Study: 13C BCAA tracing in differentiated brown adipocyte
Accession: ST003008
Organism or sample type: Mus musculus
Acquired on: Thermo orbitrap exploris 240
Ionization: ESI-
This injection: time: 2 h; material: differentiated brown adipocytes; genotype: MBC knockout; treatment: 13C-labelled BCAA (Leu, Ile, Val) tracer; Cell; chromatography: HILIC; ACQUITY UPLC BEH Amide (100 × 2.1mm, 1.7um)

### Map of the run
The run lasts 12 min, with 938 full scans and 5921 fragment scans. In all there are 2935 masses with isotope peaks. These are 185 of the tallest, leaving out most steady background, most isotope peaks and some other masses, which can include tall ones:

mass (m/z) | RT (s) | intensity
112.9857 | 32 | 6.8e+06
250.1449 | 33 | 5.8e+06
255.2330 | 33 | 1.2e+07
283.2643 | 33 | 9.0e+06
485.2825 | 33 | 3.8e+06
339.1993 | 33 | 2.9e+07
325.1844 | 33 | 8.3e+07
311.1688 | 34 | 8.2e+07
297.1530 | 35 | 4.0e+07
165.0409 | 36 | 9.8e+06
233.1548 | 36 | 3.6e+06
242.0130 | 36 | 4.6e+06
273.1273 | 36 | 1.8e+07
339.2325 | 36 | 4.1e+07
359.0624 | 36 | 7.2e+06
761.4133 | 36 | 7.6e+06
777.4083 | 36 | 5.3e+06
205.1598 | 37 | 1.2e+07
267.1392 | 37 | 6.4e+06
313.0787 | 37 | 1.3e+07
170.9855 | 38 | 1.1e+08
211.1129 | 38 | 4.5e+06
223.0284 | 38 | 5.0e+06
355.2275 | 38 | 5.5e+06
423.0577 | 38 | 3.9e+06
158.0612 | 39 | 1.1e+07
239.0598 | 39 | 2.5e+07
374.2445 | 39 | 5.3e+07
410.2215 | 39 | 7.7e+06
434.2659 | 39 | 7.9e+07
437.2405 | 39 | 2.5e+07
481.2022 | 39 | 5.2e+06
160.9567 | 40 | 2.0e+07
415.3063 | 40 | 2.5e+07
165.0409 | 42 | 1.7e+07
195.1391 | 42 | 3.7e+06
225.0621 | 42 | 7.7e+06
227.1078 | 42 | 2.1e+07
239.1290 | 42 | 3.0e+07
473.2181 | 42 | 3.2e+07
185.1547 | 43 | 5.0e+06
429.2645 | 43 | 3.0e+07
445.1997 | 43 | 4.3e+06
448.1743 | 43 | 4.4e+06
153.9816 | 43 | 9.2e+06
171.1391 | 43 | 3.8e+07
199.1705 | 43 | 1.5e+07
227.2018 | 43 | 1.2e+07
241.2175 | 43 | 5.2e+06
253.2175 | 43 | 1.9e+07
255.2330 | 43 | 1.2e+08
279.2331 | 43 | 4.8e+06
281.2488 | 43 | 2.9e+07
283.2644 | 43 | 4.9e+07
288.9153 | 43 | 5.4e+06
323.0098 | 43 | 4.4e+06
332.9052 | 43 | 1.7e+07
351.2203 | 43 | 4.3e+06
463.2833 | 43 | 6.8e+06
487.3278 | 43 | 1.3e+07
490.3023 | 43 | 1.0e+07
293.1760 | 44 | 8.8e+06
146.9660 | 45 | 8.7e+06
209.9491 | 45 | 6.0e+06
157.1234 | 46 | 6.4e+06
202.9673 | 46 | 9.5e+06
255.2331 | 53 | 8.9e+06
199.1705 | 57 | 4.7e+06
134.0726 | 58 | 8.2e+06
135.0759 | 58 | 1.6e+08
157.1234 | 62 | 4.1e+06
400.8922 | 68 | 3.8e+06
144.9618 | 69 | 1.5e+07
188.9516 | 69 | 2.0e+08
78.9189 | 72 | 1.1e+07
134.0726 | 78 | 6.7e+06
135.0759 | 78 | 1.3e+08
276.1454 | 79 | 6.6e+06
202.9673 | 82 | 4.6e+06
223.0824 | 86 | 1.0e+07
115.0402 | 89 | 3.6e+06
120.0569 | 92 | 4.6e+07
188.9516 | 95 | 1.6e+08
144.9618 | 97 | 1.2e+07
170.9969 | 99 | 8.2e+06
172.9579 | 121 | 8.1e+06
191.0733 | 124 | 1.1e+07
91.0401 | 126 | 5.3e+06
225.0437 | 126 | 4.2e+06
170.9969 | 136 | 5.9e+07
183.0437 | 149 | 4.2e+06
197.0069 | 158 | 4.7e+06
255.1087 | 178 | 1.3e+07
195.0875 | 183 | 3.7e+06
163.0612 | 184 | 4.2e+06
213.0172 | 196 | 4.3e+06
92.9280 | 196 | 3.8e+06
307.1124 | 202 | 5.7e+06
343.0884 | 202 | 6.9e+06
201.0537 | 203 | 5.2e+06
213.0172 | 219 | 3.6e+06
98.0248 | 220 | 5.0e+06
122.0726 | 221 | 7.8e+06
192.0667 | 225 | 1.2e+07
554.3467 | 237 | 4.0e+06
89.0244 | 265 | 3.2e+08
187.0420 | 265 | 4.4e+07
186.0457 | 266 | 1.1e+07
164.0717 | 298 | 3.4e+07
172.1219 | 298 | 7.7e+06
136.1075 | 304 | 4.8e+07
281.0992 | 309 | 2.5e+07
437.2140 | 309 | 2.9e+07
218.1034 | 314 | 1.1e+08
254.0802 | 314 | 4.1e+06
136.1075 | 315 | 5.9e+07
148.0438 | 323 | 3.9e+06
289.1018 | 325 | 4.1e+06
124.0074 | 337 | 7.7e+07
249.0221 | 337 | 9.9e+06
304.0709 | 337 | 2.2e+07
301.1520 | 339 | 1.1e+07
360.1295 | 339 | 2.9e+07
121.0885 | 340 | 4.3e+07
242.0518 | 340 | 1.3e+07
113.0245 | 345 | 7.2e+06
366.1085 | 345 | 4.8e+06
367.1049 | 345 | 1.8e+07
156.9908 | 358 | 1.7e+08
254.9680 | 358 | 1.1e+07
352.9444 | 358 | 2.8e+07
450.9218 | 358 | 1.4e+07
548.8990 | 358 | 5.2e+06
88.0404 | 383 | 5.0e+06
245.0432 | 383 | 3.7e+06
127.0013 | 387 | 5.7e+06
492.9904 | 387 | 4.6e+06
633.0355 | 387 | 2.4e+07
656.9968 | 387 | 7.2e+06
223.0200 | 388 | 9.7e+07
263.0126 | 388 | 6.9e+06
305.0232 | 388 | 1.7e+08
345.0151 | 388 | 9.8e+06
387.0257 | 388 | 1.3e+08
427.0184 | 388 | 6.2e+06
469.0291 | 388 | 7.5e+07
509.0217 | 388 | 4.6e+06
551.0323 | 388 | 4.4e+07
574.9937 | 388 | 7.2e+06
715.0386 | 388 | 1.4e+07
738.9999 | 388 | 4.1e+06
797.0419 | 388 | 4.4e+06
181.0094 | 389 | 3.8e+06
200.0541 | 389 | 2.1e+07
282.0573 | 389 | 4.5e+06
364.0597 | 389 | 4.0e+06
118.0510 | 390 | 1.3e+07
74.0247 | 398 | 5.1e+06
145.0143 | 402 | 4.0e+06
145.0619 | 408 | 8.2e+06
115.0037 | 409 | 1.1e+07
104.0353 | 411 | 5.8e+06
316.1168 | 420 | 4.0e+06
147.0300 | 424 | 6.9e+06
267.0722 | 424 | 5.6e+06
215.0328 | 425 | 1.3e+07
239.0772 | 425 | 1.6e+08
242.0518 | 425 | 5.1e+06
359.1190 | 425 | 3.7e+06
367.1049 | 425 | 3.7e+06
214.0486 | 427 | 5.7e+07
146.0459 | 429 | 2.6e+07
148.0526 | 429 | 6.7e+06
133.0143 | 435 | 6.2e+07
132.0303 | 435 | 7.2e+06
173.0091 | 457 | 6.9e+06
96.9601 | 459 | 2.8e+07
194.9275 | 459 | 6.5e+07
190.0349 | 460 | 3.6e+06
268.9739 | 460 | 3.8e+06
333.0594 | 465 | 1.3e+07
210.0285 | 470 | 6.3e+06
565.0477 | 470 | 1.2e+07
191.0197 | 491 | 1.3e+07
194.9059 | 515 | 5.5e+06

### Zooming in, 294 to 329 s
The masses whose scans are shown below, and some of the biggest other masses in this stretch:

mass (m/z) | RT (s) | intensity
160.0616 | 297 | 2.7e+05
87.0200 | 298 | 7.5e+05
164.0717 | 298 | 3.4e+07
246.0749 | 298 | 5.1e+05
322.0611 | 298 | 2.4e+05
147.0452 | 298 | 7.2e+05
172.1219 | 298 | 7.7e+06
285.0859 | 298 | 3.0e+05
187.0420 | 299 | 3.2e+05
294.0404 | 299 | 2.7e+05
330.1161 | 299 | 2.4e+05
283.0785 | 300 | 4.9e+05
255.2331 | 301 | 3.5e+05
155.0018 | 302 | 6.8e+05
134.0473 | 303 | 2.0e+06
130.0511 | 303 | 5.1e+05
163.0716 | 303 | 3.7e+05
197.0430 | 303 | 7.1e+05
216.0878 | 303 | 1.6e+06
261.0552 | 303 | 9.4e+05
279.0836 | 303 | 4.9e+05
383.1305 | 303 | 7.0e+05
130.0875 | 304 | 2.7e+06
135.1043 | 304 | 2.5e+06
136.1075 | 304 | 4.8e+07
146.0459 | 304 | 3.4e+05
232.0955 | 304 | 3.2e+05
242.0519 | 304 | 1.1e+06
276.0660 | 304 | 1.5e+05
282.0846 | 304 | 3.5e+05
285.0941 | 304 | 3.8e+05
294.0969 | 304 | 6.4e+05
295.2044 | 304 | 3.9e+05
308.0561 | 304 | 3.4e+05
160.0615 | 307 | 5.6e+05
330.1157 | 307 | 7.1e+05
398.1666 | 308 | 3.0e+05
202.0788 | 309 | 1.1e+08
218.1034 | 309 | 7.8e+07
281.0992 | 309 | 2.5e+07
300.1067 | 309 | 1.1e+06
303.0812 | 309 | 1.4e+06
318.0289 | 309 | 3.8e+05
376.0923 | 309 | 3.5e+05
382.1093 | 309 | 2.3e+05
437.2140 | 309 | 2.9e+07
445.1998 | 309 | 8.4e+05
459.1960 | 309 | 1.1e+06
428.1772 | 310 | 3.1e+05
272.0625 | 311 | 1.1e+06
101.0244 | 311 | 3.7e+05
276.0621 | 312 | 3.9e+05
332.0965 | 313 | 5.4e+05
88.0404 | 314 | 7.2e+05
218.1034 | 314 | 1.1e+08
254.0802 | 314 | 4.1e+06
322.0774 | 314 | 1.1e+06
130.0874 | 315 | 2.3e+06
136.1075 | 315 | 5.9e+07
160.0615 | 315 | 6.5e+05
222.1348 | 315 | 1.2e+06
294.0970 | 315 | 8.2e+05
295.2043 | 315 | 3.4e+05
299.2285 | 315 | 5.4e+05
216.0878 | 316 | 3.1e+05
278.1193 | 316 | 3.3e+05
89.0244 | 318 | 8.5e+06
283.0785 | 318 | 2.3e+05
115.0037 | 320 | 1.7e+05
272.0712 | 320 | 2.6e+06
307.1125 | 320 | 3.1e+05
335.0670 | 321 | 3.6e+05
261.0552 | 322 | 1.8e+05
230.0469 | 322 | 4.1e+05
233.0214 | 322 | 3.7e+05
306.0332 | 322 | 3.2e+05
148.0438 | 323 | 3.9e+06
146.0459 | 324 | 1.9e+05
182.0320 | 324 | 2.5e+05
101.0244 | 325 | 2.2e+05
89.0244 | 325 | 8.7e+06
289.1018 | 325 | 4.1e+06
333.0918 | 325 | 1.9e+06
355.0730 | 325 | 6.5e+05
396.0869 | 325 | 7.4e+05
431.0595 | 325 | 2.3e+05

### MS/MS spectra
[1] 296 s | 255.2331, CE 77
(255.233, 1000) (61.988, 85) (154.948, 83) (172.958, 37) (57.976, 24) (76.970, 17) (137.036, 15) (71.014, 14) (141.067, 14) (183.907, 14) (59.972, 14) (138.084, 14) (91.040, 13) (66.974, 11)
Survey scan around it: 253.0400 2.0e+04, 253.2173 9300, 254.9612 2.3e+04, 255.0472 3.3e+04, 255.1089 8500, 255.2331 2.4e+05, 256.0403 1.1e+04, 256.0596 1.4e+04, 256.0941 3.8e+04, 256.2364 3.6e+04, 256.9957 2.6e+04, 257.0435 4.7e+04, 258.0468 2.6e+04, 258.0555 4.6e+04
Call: Ion formula C16H31O2-; adduct and structure open.

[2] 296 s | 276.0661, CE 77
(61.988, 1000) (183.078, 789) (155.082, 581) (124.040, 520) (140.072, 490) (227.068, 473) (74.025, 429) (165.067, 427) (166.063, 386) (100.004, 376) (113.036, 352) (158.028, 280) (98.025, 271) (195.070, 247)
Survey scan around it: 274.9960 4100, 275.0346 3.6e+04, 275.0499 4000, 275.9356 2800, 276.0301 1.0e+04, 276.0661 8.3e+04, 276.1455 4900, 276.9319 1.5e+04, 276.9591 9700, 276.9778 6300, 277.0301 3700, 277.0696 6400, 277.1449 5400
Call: Formula only (level 4): ion C9H14N3O5S-; adduct uncertain.
Fragment ions:
- 74.025 = C2H4NO2-
- 98.025 = C4H4NO2-
- 100.004 = C3H2NO3-
- 113.036 = C4H5N2O2-
- 124.040 = C6H6NO2-
- 140.072 = C7H10NO2-
- 155.082 = C7H11N2O2-
- 158.028 = C6H8NO2S-
- 165.067 = C8H9N2O2-
- 166.063 = C7H8N3O2-
- 183.078 = C8H11N2O3- loss of CH3NO2S
- 227.068 = C9H11N2O5- loss of H3NS

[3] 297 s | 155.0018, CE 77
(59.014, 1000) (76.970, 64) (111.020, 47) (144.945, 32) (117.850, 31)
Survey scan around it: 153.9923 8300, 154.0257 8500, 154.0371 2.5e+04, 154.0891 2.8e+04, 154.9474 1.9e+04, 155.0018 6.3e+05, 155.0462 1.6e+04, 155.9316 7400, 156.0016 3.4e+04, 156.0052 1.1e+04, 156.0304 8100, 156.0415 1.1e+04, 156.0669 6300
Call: Ion formula probably C3H7O5S-. This scan alone may not settle the call. (p = 0.87).
Fragment ions:
- 59.014 = C2H3O2- loss of CH4O3S
- 76.970 = CHO2S- loss of C2H6O3

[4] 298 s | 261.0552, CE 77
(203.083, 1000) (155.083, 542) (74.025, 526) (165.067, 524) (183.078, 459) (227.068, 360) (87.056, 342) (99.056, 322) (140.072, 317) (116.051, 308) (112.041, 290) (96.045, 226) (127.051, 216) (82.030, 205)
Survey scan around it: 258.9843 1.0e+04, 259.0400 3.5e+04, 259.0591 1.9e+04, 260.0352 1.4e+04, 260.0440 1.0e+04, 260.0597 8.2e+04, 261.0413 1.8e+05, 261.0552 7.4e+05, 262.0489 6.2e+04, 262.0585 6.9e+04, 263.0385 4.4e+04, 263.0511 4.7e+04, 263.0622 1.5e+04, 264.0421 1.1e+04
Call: Ion C9H13N2O5S-, likely [M-H]- of C9H14N2O5S; structure open. (p = 0.96).
Fragment ions:
- 74.025 = C2H4NO2-
- 82.030 = C4H4NO-
- 87.056 = C3H7N2O-
- 96.045 = C5H6NO-
- 99.056 = C4H7N2O-
- 112.041 = C5H6NO2-
- 116.051 = C8H6N-
- 127.051 = C5H7N2O2-
- 140.072 = C7H10NO2-
- 155.083 = C7H11N2O2-
- 165.067 = C8H9N2O2- loss of CH4O3S
- 183.078 = C8H11N2O3- loss of CH2O2S
- 227.068 = C9H11N2O5- loss of H2S
Ranked candidates for C9H14N2O5S [M-H]-:
- O=CCCC(=O)NC(CS)C(=O)NCC(=O)O (in silico), p=18%
- none of these, p=82%

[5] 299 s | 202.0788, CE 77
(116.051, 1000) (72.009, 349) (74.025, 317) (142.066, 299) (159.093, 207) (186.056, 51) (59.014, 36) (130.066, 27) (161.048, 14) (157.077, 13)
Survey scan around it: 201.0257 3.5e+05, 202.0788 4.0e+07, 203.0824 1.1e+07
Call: No confident match or formula.

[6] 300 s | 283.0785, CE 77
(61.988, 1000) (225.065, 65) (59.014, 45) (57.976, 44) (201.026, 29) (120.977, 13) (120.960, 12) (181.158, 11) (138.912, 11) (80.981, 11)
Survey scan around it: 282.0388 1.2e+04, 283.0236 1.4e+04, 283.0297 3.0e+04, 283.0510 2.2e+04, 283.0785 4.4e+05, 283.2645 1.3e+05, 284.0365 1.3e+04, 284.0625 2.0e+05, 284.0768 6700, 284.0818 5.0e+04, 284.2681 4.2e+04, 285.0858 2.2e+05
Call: Ranked ion formulas (unconfirmed): C8H15N2O9-, score 0.68.

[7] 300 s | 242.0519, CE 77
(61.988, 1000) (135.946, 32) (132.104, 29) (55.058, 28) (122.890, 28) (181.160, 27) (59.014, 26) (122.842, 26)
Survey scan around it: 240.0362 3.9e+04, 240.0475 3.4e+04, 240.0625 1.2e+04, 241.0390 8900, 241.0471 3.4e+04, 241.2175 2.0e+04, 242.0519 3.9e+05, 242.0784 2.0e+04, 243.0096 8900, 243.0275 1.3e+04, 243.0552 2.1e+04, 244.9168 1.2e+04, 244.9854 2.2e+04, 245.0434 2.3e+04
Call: Ion formula probably C6H12NO9-. (p = 0.51)

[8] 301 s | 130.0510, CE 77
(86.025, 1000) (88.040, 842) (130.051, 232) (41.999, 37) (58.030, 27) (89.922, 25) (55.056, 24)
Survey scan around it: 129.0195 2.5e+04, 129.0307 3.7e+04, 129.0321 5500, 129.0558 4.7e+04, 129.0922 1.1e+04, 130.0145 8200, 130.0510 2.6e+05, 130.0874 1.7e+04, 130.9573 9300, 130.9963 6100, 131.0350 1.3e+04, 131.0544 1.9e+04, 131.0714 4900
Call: Ion formula C5H8NO3-; adduct and structure open. (p = 1.00). Likely class: Carboxylic acids and derivatives. May be an in-source fragment.
Fragment ions:
- 86.025 = C3H4NO2- loss of C2H4O
- 88.040 = C3H6NO2- loss of C2H2O
- 130.051 = C5H8NO3- (precursor)

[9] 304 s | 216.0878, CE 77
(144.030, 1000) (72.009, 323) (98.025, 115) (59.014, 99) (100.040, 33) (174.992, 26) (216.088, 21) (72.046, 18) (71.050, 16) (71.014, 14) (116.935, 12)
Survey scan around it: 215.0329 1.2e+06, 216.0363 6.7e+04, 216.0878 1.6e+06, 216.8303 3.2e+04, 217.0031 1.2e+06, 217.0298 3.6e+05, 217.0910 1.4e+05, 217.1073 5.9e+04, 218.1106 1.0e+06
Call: Ion C9H14NO5-, likely [M-H]- of C9H15NO5; structure open. (p = 0.93).
Fragment ions:
- 59.014 = C2H3O2-
- 72.009 = C2H2NO2-
- 98.025 = C4H4NO2-
- 144.030 = C5H6NO4- loss of C4H8O
- 216.088 = C9H14NO5- (precursor)

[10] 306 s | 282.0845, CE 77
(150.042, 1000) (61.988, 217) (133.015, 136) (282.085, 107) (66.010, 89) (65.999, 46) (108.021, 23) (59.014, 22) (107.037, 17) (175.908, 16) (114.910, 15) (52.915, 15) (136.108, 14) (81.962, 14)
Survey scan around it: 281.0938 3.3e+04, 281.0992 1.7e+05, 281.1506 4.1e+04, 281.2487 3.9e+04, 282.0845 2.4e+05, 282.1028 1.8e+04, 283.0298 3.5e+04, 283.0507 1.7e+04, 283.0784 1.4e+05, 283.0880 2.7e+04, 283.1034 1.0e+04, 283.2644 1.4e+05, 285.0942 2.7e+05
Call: Ion formula C10H12N5O5-; adduct and structure open. (p = 1.00).
Fragment ions:
- 65.999 = C3NO-
- 150.042 = C5H4N5O-
- 282.085 = C10H12N5O5- (precursor)

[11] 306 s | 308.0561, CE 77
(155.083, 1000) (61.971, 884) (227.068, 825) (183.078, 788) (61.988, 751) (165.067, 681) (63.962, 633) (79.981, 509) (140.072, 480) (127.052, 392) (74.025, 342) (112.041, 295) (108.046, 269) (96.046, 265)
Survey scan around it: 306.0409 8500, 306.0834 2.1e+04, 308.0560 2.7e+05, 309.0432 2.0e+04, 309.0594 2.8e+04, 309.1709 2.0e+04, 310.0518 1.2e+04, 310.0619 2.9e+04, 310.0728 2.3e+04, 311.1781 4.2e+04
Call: Formula only (level 4): ion C9H14N3O7S-; adduct uncertain.
Fragment ions:
- 74.025 = C2H4NO2-
- 96.046 = C5H6NO-
- 108.046 = C6H6NO-
- 112.041 = C5H6NO2-
- 127.052 = C5H7N2O2-
- 140.072 = C7H10NO2-
- 155.083 = C7H11N2O2-
- 165.067 = C8H9N2O2-
- 183.078 = C8H11N2O3-
- 227.068 = C9H11N2O5- loss of H3NO2S

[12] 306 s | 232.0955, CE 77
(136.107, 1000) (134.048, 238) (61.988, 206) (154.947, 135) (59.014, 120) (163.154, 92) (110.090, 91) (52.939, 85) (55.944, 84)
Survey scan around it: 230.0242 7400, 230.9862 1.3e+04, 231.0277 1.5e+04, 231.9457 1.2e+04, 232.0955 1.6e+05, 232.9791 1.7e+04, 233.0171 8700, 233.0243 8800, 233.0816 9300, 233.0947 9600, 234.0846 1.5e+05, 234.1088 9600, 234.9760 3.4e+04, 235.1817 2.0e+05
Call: Low-mass fragments fit 134.048 C5H4N5-, 59.014 C2H3O2-.

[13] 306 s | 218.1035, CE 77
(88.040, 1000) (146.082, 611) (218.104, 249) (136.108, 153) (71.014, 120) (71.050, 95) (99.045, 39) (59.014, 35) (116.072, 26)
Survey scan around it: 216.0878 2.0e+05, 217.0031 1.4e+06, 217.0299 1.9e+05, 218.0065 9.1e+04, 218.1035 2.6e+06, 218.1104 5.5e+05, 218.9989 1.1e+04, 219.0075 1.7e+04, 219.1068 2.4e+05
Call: Level 2: pantothenic acid | C9H17NO5 | [M-H]- | CC(C)(CO)C(O)C(=O)NCCC(=O)O.
Fragment ions:
- 59.014 = C2H3O2- acetate or sugar cross-ring ion
- 71.014 = C3H3O2-
- 71.050 = C4H7O- (piece *C(C)(C)CO)
- 88.040 = C3H6NO2-
- 99.045 = C5H7O2-
- 116.072 = C5H10NO2-
- 146.082 = C6H12NO3- (piece *NC(=O)C(O)C(C)(C)CO)
- 218.104 = C9H16NO5- (precursor)

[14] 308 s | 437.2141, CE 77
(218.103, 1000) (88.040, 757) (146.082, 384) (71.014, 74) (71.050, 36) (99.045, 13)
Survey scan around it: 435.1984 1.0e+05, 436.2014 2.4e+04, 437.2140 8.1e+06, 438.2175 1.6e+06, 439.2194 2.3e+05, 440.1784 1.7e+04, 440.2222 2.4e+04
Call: Comes out with scan 13, and the two masses fit one molecule, C9H17NO5, as [M-H]- there and [2M-H]- here. That would make the ion C18H33N2O10-.
Fragment ions:
- 71.014 = C3H3O2-
- 88.040 = C3H6NO2-
- 146.082 = C6H12NO3-
- 218.103 = C9H16NO5-

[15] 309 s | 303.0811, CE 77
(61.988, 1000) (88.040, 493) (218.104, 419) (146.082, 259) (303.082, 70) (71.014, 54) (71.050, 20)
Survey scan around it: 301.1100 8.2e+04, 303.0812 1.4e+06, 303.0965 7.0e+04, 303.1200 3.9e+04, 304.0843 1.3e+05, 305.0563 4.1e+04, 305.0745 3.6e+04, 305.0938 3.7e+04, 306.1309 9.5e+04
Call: Ion formula C9H16N2NaO8-; adduct and structure open. This ion alone may not settle the call. (p = 0.94).
Fragment ions:
- 71.014 = C3H3O2-
- 88.040 = C3H6NO2-
- 146.082 = C6H12NO3-
- 303.082 = C9H16N2NaO8- (precursor)

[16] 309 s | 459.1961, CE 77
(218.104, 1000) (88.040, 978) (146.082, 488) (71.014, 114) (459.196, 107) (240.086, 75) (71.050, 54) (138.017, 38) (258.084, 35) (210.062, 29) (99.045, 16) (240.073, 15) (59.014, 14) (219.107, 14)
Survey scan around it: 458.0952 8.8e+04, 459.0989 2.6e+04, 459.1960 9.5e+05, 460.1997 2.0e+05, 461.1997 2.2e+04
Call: Comes out with scan 13, and together they fit one molecule, C9H17NO5, as [M-H]- there and [2M+Na-2H]- here. So this ion is probably C18H32N2NaO10-.
Fragment ions:
- 71.014 = C3H3O2-
- 71.050 = C4H7O-
- 88.040 = C3H6NO2-
- 146.082 = C6H12NO3-
- 218.104 = C9H16NO5-
- 240.086 = C9H15NNaO5-
- 459.196 = C18H32N2NaO10- (precursor)

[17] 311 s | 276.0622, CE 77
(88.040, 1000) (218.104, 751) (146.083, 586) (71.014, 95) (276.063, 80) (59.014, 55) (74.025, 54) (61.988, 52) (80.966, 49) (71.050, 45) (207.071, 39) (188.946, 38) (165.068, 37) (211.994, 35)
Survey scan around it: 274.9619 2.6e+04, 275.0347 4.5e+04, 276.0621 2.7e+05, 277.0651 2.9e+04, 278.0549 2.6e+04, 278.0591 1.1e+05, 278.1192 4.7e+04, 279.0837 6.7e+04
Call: Ion formula C9H16ClNNaO5-; adduct and structure open. This ion alone may not settle the call. (p = 0.98).
Fragment ions:
- 59.014 = C2H3O2-
- 71.014 = C3H3O2-
- 71.050 = C4H7O-
- 74.025 = C2H4NO2-
- 88.040 = C3H6NO2-
- 146.083 = C6H12NO3-
- 218.104 = C9H16NO5- loss of ClNa
- 276.063 = C9H16ClNNaO5- (precursor)

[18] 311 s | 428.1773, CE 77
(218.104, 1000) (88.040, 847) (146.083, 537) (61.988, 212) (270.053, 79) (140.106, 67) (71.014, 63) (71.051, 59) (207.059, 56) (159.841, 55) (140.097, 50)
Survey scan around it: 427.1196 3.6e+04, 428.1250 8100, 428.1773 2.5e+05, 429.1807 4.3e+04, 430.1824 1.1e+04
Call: Ion formula probably C16H30NO12-. (p = 0.84).
Fragment ions:
- 71.014 = C3H3O2-
- 71.051 = C4H7O-
- 88.040 = C3H6NO2-
- 146.083 = C6H12NO3-
- 218.104 = C9H16NO5-

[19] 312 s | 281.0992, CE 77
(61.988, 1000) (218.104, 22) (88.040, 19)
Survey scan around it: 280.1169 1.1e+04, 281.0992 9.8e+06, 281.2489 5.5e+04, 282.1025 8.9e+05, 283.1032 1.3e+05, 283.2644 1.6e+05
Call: Elutes with scan 13, and together they fit one molecule, C9H17NO5, as [M-H]- there and [M+NO3]- here. That would make the ion C9H17N2O8-.

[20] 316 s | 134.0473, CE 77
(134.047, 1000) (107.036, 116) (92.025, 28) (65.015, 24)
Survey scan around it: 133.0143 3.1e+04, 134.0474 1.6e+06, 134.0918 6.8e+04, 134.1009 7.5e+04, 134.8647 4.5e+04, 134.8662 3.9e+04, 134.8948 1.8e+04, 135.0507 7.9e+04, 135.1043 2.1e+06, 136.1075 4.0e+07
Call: Adenine, Nc1nc[nH]c2ncnc1-2; C5H5N5, [M-H]-. No standard was run. (p = 0.95).
Fragment ions:
- 65.015 = C3HN2- loss of C2H3N3
- 92.025 = C4H2N3- loss of CH2N2
- 107.036 = C4H3N4- loss of HCN
- 134.047 = C5H4N5- (precursor)
Ranked candidates for C5H5N5 [M-H]-:
- Adenine, Nc1nc[nH]c2ncnc1-2, p=95%
- none of these, p=5%

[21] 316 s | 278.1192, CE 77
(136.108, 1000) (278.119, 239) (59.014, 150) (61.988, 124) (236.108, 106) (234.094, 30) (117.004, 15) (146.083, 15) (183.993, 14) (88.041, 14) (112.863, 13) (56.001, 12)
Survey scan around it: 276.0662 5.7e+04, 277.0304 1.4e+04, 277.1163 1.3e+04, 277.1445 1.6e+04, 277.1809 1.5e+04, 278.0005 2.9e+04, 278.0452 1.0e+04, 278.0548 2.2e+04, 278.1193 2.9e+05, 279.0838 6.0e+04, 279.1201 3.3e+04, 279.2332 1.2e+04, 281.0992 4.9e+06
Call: Mass differences fit C2H2O to 236.108. Low-mass fragments fit 59.014 C2H3O2-.

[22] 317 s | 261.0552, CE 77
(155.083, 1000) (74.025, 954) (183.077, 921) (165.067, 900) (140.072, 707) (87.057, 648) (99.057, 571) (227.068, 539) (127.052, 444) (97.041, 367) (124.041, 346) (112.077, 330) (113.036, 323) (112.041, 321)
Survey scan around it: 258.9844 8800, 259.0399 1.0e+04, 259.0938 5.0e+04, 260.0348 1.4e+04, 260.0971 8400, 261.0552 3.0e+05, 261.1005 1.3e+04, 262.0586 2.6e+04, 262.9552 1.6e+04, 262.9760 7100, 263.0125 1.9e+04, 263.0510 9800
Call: Ion formula C9H13N2O5S-; adduct and structure open. (p = 1.00).
Fragment ions:
- 74.025 = C2H4NO2-
- 87.057 = C3H7N2O-
- 97.041 = C4H5N2O-
- 99.057 = C4H7N2O-
- 112.041 = C5H6NO2-
- 112.077 = C6H10NO-
- 113.036 = C4H5N2O2-
- 124.041 = C6H6NO2-
- 127.052 = C5H7N2O2-
- 140.072 = C7H10NO2-
- 155.083 = C7H11N2O2-
- 165.067 = C8H9N2O2- loss of CH4O3S
- 183.077 = C8H11N2O3- loss of CH2O2S
- 227.068 = C9H11N2O5- loss of H2S

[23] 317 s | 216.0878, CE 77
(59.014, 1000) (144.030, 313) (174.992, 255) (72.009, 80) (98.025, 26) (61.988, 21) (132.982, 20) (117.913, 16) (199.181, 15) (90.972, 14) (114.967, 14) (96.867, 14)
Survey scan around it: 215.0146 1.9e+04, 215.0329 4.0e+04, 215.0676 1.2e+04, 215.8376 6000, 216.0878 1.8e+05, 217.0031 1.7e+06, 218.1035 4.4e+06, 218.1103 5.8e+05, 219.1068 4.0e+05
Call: Ion C9H14NO5-, likely [M-H]- of C9H15NO5; structure open. (p = 0.91).
Fragment ions:
- 59.014 = C2H3O2-
- 72.009 = C2H2NO2-
- 144.030 = C5H6NO4- loss of C4H8O

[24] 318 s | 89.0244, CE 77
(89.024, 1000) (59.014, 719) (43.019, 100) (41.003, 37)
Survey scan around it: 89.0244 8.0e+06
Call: Ion formula C3H5O3-; adduct and structure open. May be an in-source fragment. (p = 1.00).
Fragment ions:
- 41.003 = C2HO- loss of CH4O2
- 43.019 = C2H3O- loss of CH2O2
- 59.014 = C2H3O2- loss of CH2O
- 89.024 = C3H5O3- (precursor)

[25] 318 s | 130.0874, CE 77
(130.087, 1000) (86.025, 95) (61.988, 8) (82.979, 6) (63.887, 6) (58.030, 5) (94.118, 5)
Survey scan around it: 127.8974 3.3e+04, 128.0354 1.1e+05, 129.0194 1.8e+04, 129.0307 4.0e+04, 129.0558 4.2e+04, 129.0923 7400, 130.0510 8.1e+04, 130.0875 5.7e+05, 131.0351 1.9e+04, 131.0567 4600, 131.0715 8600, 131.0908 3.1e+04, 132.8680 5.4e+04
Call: Ion formula C6H12NO2-; adduct and structure open. May be an in-source fragment. (p = 0.99).
Fragment ions:
- 58.030 = C2H4NO- loss of C4H8O
- 86.025 = C3H4NO2- loss of C3H8
- 130.087 = C6H12NO2- (precursor)

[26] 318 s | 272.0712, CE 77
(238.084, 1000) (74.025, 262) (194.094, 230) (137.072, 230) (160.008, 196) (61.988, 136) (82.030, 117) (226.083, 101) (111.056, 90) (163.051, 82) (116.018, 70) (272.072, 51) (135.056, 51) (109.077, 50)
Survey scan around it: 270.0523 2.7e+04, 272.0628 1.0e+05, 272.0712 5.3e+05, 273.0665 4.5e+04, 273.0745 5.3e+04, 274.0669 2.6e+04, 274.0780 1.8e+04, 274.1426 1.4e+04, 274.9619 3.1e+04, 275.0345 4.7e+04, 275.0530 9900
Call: Ion formula C10H14N3O4S-; adduct and structure open. (p = 0.99).
Fragment ions:
- 74.025 = C2H4NO2-
- 82.030 = C4H4NO-
- 109.077 = C6H9N2-
- 111.056 = C5H7N2O-
- 116.018 = C4H6NOS-
- 135.056 = C7H7N2O-
- 137.072 = C7H9N2O-
- 160.008 = C5H6NO3S-
- 163.051 = C8H7N2O2-
- 194.094 = C9H12N3O2- loss of CH2O2S
- 226.083 = C9H12N3O4- loss of CH2S
- 238.084 = C10H12N3O4- loss of H2S
- 272.072 = C10H14N3O4S- (precursor)

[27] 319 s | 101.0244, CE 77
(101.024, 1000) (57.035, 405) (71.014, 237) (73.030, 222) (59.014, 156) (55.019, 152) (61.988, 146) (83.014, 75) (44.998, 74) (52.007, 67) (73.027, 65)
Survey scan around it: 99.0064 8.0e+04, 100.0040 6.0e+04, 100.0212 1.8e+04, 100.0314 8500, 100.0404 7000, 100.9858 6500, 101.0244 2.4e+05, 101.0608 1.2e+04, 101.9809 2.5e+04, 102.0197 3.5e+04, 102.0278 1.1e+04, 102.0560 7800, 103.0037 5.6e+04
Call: Ion formula C4H5O3-; adduct and structure open. May be an in-source fragment. (p = 1.00).
Fragment ions:
- 44.998 = CHO2- loss of C3H4O
- 55.019 = C3H3O- loss of CH2O2
- 57.035 = C3H5O- loss of CO2
- 59.014 = C2H3O2- loss of C2H2O
- 71.014 = C3H3O2- loss of CH2O
- 73.030 = C3H5O2- loss of CO
- 83.014 = C4H3O2- loss of H2O
- 101.024 = C4H5O3- (precursor)

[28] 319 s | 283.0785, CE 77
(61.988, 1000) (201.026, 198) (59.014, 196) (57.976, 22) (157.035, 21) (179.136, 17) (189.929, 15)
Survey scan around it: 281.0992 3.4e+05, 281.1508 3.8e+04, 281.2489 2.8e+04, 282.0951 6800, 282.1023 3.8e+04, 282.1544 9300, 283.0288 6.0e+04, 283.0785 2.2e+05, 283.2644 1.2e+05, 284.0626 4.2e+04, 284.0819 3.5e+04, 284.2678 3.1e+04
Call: Level 4: C8H15N2O9-.
Fragment ions:
- 59.014 = C2H3O2-

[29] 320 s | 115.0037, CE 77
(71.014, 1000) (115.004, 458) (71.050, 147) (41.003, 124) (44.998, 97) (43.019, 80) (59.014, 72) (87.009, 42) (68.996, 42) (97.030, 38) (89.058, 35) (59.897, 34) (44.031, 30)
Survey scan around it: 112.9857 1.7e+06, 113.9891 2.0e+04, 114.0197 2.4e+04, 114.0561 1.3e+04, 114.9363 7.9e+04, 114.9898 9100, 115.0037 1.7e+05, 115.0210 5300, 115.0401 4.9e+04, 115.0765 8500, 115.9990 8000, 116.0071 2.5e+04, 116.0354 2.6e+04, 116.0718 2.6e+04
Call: Ion formula C4H3O4-; adduct and structure open. (p = 1.00).
Fragment ions:
- 41.003 = C2HO- loss of C2H2O3
- 43.019 = C2H3O- loss of C2O3
- 44.998 = CHO2- loss of C3H2O2
- 59.014 = C2H3O2- loss of C2O2
- 71.014 = C3H3O2- loss of CO2
- 87.009 = C3H3O3- loss of CO
- 115.004 = C4H3O4- (precursor)

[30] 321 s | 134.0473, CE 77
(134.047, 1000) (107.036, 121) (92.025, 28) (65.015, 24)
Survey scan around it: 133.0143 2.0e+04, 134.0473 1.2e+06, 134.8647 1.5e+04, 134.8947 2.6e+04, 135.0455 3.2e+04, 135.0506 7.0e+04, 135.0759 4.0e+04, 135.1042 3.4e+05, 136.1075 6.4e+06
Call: Adenine, Nc1nc[nH]c2ncnc1-2; C5H5N5, [M-H]-. No standard was run. (p = 0.95).
Fragment ions:
- 65.015 = C3HN2- loss of C2H3N3
- 92.025 = C4H2N3- loss of CH2N2
- 107.036 = C4H3N4- loss of HCN
- 134.047 = C5H4N5- (precursor)
Ranked candidates for C5H5N5 [M-H]-:
- Adenine, Nc1nc[nH]c2ncnc1-2, p=95%
- none of these, p=5%

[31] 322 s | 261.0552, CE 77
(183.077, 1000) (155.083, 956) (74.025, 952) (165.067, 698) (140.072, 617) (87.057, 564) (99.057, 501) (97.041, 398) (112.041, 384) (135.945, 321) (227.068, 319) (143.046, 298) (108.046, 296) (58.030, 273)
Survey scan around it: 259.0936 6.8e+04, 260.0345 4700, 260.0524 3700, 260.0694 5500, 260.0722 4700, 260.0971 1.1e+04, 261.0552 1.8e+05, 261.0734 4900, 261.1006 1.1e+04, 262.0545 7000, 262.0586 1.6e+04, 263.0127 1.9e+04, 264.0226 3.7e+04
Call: Ion C9H13N2O5S-, likely [M-H]- of C9H14N2O5S; structure open. (p = 0.98).
Fragment ions:
- 58.030 = C2H4NO-
- 74.025 = C2H4NO2-
- 87.057 = C3H7N2O-
- 97.041 = C4H5N2O-
- 99.057 = C4H7N2O-
- 108.046 = C6H6NO-
- 112.041 = C5H6NO2-
- 140.072 = C7H10NO2-
- 143.046 = C5H7N2O3-
- 155.083 = C7H11N2O2-
- 165.067 = C8H9N2O2- loss of CH4O3S
- 183.077 = C8H11N2O3- loss of CH2O2S
- 227.068 = C9H11N2O5- loss of H2S
Ranked candidates for C9H14N2O5S [M-H]-:
- O=CCCC(=O)NC(CS)C(=O)NCC(=O)O (in silico), p=18%
- none of these, p=82%

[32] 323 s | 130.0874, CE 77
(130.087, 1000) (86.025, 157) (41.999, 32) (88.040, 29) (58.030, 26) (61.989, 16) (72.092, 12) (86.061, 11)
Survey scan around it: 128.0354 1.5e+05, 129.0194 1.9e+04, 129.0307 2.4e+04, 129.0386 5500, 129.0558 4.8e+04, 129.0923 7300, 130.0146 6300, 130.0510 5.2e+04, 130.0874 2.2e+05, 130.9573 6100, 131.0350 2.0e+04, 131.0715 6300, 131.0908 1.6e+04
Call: Ion formula C6H12NO2-; adduct and structure open. May be an in-source fragment. (p = 1.00).
Fragment ions:
- 41.999 = CNO- loss of C5H12O
- 58.030 = C2H4NO- loss of C4H8O
- 86.025 = C3H4NO2- loss of C3H8
- 86.061 = C4H8NO- loss of C2H4O
- 88.040 = C3H6NO2- loss of C3H6
- 130.087 = C6H12NO2- (precursor)

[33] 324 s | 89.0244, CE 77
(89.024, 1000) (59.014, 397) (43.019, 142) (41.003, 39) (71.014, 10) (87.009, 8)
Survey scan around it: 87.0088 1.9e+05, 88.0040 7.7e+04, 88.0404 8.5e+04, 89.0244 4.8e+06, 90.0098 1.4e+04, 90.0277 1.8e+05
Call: Ion formula C3H5O3-; adduct and structure open. (p = 1.00).
Fragment ions:
- 41.003 = C2HO- loss of CH4O2
- 43.019 = C2H3O- loss of CH2O2
- 59.014 = C2H3O2- loss of CH2O
- 89.024 = C3H5O3- (precursor)

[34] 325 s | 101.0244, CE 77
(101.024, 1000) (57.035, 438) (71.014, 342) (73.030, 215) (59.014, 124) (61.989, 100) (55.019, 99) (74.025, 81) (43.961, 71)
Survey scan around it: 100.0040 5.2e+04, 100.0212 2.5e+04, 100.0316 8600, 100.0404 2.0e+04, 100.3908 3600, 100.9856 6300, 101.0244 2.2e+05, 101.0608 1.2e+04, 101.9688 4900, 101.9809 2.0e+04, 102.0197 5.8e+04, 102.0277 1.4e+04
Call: Ion formula C4H5O3-; adduct and structure open. (p = 1.00).
Fragment ions:
- 55.019 = C3H3O- loss of CH2O2
- 57.035 = C3H5O- loss of CO2
- 59.014 = C2H3O2- loss of C2H2O
- 71.014 = C3H3O2- loss of CH2O
- 73.030 = C3H5O2- loss of CO
- 101.024 = C4H5O3- (precursor)

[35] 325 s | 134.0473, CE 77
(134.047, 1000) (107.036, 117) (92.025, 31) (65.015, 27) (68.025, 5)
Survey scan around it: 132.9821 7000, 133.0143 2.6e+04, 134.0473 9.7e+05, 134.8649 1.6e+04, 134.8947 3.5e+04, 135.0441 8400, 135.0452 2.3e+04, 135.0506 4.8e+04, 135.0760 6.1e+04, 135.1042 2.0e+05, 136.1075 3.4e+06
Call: Adenine, Nc1nc[nH]c2ncnc1-2; C5H5N5, [M-H]-. No standard was run. (p = 0.95).
Fragment ions:
- 65.015 = C3HN2- loss of C2H3N3
- 92.025 = C4H2N3- loss of CH2N2
- 107.036 = C4H3N4- loss of HCN
- 134.047 = C5H4N5- (precursor)
Ranked candidates for C5H5N5 [M-H]-:
- Adenine, Nc1nc[nH]c2ncnc1-2, p=95%
- none of these, p=5%

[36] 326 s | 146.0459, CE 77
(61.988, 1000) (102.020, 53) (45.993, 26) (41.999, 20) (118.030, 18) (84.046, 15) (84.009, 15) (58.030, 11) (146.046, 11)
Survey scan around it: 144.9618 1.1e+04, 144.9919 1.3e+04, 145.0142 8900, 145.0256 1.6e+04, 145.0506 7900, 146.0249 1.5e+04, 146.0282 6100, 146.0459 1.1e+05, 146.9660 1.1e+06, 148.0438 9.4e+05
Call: Ion formula C5H8NO4-; adduct and structure open. (p = 1.00).
Fragment ions:
- 102.020 = C3H4NO3- loss of C2H4O
- 146.046 = C5H8NO4- (precursor)

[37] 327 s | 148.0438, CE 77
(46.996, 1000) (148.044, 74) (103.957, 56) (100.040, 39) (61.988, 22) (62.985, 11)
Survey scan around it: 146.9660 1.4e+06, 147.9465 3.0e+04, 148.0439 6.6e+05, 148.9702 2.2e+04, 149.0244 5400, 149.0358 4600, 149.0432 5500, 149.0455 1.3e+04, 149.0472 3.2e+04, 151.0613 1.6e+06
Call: Methionine, CSCCC(N)C(=O)O; C5H11NO2S, [M-H]-. No standard was run. (p = 0.90). Likely class: Carboxylic acids and derivatives.
Fragment ions:
- 46.996 = CH3S-
- 148.044 = C5H10NO2S- (precursor)
Ranked candidates for C5H11NO2S [M-H]-:
- Methionine, CSCCC(N)C(=O)O, p=90%
- none of these, p=10%

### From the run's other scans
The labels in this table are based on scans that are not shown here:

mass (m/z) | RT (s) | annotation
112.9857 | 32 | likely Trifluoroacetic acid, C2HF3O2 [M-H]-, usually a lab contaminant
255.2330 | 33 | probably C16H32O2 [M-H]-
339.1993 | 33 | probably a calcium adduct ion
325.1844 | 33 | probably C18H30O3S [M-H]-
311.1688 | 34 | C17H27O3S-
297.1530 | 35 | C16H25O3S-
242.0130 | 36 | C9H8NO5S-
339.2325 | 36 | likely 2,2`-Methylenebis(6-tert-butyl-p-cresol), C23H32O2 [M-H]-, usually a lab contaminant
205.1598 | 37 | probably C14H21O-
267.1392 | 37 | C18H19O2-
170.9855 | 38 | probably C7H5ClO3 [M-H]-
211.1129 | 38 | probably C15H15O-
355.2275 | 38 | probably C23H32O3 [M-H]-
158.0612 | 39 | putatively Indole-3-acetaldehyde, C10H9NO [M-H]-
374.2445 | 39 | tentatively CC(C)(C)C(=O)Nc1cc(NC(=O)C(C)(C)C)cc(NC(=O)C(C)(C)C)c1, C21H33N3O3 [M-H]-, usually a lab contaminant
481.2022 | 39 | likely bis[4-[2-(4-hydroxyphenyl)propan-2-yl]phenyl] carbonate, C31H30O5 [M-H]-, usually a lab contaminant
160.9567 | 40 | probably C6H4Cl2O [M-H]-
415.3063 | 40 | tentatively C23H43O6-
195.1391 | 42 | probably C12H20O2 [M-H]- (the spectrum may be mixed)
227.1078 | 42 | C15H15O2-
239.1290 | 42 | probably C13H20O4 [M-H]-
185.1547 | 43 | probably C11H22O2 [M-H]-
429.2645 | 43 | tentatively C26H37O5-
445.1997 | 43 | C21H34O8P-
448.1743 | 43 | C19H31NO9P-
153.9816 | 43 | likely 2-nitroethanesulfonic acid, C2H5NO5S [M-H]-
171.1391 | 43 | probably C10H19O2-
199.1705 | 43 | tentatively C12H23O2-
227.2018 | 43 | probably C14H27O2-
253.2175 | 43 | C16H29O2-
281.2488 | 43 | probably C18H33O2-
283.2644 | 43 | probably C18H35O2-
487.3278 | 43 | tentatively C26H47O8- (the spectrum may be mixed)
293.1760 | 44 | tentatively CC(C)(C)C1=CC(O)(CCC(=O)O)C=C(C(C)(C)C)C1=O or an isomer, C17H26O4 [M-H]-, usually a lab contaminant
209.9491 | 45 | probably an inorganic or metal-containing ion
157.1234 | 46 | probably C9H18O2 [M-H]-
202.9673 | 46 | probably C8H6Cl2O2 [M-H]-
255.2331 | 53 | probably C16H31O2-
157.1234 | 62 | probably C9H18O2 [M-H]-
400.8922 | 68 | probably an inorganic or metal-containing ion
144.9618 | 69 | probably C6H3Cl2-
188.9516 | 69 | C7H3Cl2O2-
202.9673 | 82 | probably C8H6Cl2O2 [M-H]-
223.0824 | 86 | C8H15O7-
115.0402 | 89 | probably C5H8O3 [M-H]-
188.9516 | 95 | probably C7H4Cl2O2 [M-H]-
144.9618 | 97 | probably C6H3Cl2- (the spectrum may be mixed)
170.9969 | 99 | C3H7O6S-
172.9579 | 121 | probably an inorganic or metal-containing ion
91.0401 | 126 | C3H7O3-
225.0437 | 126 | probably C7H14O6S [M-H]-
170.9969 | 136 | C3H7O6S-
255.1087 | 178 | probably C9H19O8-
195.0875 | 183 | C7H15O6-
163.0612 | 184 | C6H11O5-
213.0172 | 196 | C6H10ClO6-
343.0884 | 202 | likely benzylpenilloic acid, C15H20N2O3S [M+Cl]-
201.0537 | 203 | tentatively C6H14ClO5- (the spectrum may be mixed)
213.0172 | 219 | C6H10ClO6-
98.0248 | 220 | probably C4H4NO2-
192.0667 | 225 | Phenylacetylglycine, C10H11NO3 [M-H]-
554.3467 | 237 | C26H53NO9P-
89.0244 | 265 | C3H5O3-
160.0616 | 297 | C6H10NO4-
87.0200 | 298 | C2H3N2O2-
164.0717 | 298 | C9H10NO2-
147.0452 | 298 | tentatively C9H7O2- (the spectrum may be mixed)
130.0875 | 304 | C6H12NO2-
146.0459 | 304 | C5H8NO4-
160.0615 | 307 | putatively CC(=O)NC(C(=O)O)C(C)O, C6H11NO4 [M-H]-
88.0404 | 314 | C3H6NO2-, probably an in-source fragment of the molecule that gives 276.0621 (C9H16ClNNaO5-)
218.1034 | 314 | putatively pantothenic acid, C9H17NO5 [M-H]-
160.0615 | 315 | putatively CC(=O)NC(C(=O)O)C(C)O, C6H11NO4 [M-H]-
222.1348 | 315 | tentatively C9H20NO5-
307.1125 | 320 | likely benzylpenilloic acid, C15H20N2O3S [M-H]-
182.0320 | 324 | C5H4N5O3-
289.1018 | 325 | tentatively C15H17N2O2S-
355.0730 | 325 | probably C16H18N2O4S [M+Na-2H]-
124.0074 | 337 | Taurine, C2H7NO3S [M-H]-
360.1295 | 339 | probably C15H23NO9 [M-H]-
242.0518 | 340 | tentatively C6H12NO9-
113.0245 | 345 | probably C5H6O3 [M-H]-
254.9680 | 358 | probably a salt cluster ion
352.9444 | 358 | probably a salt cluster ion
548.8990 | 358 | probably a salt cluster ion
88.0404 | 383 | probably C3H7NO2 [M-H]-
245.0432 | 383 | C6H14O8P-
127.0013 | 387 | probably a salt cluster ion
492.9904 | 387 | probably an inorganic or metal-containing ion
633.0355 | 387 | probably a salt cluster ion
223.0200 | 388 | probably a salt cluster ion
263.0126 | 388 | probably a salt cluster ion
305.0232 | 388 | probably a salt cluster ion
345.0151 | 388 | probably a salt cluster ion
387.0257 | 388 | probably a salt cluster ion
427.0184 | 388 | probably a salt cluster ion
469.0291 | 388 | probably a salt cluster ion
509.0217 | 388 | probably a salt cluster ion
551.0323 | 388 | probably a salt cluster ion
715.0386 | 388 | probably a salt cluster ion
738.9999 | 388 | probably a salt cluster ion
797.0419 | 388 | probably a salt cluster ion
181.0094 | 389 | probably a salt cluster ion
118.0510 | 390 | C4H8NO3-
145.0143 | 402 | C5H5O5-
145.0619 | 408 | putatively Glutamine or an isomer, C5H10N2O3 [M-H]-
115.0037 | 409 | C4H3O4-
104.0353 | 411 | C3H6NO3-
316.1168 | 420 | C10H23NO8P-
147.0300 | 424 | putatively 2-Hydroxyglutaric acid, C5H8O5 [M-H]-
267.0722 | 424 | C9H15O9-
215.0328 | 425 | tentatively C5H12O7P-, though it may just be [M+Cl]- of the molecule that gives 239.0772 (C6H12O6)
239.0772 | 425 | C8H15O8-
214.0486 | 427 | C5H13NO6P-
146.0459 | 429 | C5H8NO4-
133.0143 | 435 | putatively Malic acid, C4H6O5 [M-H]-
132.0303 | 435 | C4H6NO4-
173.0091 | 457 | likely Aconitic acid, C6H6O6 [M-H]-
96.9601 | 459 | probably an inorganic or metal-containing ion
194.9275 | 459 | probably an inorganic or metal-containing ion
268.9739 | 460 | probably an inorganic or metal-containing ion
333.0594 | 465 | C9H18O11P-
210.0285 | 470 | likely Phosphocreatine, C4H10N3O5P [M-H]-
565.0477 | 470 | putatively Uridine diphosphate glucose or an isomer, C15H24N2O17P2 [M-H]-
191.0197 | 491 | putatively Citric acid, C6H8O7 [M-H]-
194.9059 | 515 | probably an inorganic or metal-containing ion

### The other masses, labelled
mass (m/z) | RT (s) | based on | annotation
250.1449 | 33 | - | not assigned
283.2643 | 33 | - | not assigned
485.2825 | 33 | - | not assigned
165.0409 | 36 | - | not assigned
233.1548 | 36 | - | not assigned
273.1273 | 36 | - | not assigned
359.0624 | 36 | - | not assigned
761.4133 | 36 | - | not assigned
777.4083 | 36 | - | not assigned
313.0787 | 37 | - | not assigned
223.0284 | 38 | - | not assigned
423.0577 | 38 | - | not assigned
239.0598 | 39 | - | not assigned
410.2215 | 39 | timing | probably [M+Cl]- of the molecule that gives 374.2445 (C21H33N3O3), usually a lab contaminant
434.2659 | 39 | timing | probably [M+CH3COO]- of the molecule that gives 374.2445 (C21H33N3O3), usually a lab contaminant
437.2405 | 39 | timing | probably [M+NO3]- of the molecule that gives 374.2445 (C21H33N3O3), usually a lab contaminant
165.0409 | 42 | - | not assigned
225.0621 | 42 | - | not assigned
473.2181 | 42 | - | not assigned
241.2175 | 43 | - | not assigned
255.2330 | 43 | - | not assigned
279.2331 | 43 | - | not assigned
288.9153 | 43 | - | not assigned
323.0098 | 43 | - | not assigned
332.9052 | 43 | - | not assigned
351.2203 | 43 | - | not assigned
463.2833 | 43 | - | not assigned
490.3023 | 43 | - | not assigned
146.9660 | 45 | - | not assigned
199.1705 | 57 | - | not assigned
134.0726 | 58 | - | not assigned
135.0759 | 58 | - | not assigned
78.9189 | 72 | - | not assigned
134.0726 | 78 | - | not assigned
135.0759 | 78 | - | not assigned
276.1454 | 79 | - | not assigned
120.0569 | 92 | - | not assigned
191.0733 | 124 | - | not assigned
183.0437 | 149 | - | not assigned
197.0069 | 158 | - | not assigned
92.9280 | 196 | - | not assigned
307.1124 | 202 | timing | probably [M-H]- of the molecule that gives 343.0884 (likely benzylpenilloic acid)
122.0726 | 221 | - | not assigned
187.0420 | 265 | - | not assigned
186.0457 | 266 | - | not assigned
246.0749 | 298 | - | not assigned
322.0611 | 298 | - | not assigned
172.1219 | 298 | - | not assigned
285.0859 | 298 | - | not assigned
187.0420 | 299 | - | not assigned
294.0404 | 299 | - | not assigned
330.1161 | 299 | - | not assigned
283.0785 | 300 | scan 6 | not assigned
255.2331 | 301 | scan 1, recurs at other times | probably C16H31O2- (perhaps background, or a peak's tail)
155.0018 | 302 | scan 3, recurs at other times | tentatively C3H7O5S- (perhaps background, or a peak's tail)
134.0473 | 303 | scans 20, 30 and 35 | Adenine, C5H5N5 [M-H]-
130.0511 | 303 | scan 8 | C5H8NO3-
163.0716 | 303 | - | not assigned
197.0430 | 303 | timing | probably [M+NO3]- of the molecule that gives 134.0473 (Adenine)
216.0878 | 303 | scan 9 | probably C9H15NO5 [M-H]-
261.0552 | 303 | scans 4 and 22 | probably C9H14N2O5S [M-H]-
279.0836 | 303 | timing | probably [M+NO3]- of the molecule that gives 216.0878 (C9H15NO5)
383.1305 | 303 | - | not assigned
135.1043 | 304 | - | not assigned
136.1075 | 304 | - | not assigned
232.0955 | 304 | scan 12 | not assigned
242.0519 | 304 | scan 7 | tentatively C6H12NO9-
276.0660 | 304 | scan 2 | C9H14N3O5S-
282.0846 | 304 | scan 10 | C10H12N5O5-
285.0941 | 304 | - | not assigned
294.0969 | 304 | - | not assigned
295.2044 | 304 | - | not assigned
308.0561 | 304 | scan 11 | C9H14N3O7S-
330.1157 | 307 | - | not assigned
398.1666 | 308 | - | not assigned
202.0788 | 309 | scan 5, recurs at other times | not assigned (perhaps background, or a peak's tail)
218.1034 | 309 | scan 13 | putatively pantothenic acid, C9H17NO5 [M-H]-
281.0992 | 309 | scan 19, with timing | probably [M+NO3]- of the molecule that gives 218.1034 (putatively pantothenic acid)
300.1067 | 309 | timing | probably [M-H+CH3COONa]- of the molecule that gives 218.1034 (putatively pantothenic acid)
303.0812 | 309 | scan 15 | probably C9H16N2NaO8-
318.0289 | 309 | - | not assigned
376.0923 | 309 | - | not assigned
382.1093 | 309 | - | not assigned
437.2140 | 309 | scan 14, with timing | probably [2M-H]- of the molecule that gives 218.1034 (putatively pantothenic acid)
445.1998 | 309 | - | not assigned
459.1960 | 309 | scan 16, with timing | probably [2M+Na-2H]- of the molecule that gives 218.1034 (putatively pantothenic acid)
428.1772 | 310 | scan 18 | tentatively C16H30NO12-
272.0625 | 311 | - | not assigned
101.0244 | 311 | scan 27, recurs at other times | C4H5O3- (perhaps background, or a peak's tail)
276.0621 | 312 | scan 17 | probably C9H16ClNNaO5-
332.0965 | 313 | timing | probably [M+CF3COO]- of the molecule that gives 218.1034 (putatively pantothenic acid)
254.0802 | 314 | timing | probably [M+Cl]- of the molecule that gives 218.1034 (putatively pantothenic acid)
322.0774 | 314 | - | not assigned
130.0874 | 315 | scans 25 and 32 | C6H12NO2-
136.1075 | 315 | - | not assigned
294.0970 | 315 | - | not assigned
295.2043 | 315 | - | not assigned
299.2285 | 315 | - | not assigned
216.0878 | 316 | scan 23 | probably C9H15NO5 [M-H]-
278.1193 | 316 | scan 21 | not assigned
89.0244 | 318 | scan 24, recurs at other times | C3H5O3- (perhaps background, or a peak's tail)
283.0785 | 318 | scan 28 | C8H15N2O9-
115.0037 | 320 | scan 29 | C4H3O4-
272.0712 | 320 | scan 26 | C10H14N3O4S-
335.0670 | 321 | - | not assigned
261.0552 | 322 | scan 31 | probably C9H14N2O5S [M-H]-
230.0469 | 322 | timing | probably [M-H+CH3COONa]- of the molecule that gives 148.0438 (Methionine)
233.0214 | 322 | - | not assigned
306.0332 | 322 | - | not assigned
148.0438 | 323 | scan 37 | Methionine, C5H11NO2S [M-H]-
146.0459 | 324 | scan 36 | C5H8NO4-
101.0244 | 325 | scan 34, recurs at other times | C4H5O3- (perhaps background, or a peak's tail)
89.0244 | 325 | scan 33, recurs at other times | C3H5O3- (perhaps background, or a peak's tail)
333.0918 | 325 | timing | probably [M-H]- of the molecule that gives 355.0730 (C16H18N2O4S)
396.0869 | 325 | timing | probably [M+NO3]- of the molecule that gives 355.0730 (C16H18N2O4S)
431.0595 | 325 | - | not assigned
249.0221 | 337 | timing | probably [2M-H]- of the molecule that gives 124.0074 (Taurine)
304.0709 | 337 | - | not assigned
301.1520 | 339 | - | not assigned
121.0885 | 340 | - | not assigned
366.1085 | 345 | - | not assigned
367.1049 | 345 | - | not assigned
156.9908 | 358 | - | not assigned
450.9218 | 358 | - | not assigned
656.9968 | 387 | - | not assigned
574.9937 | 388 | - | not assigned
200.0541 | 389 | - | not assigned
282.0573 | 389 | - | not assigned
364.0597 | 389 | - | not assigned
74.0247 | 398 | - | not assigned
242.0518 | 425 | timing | probably [M+NO3]- of the molecule that gives 239.0772 (C6H12O6)
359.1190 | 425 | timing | probably [2M-H]- of the molecule that gives 239.0772 (C6H12O6)
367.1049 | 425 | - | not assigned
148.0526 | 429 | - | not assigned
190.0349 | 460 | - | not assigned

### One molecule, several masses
- At 39 s, 4 masses probably come from one molecule, tentatively CC(C)(C)C(=O)Nc1cc(NC(=O)C(C)(C)C)cc(NC(=O)C(C)(C)C)c1 (C21H33N3O3), usually a lab contaminant: 374.2445 [M-H]-, 434.2659 [M+CH3COO]-, 410.2215 [M+Cl]- and 437.2405 [M+NO3]-.
- At 202 s, 2 masses probably come from one molecule, likely benzylpenilloic acid (C15H20N2O3S): 343.0884 [M+Cl]- and 307.1124 [M-H]-.
- At 303 s, 2 masses probably come from one molecule, Adenine (C5H5N5): 134.0473 [M-H]- and 197.0430 [M+NO3]-.
- At 303 s, 2 masses probably come from one molecule, C9H15NO5: 216.0878 [M-H]- and 279.0836 [M+NO3]-.
- At 309 s, 5 masses probably come from one molecule, putatively pantothenic acid (C9H17NO5): 218.1034 [M-H]-, 281.0992 [M+NO3]-, 300.1067 [M-H+CH3COONa]-, 437.2140 [2M-H]- and 459.1960 [2M+Na-2H]-.
- At 314 s, 3 masses probably come from one molecule, putatively pantothenic acid (C9H17NO5): 218.1034 [M-H]-, 254.0802 [M+Cl]- and 332.0965 [M+CF3COO]-.
- At 323 s, 2 masses probably come from one molecule, Methionine (C5H11NO2S): 148.0438 [M-H]- and 230.0469 [M-H+CH3COONa]-.
- At 325 s, 3 masses probably come from one molecule, C16H18N2O4S: 355.0730 [M+Na-2H]-, 333.0918 [M-H]- and 396.0869 [M+NO3]-.
- At 337 s, 2 masses probably come from one molecule, Taurine (C2H7NO3S): 124.0074 [M-H]- and 249.0221 [2M-H]-.
- At 425 s, 3 masses probably come from one molecule, C6H12O6: 239.0772 [M+CH3COO]-, 242.0518 [M+NO3]- and 359.1190 [2M-H]-.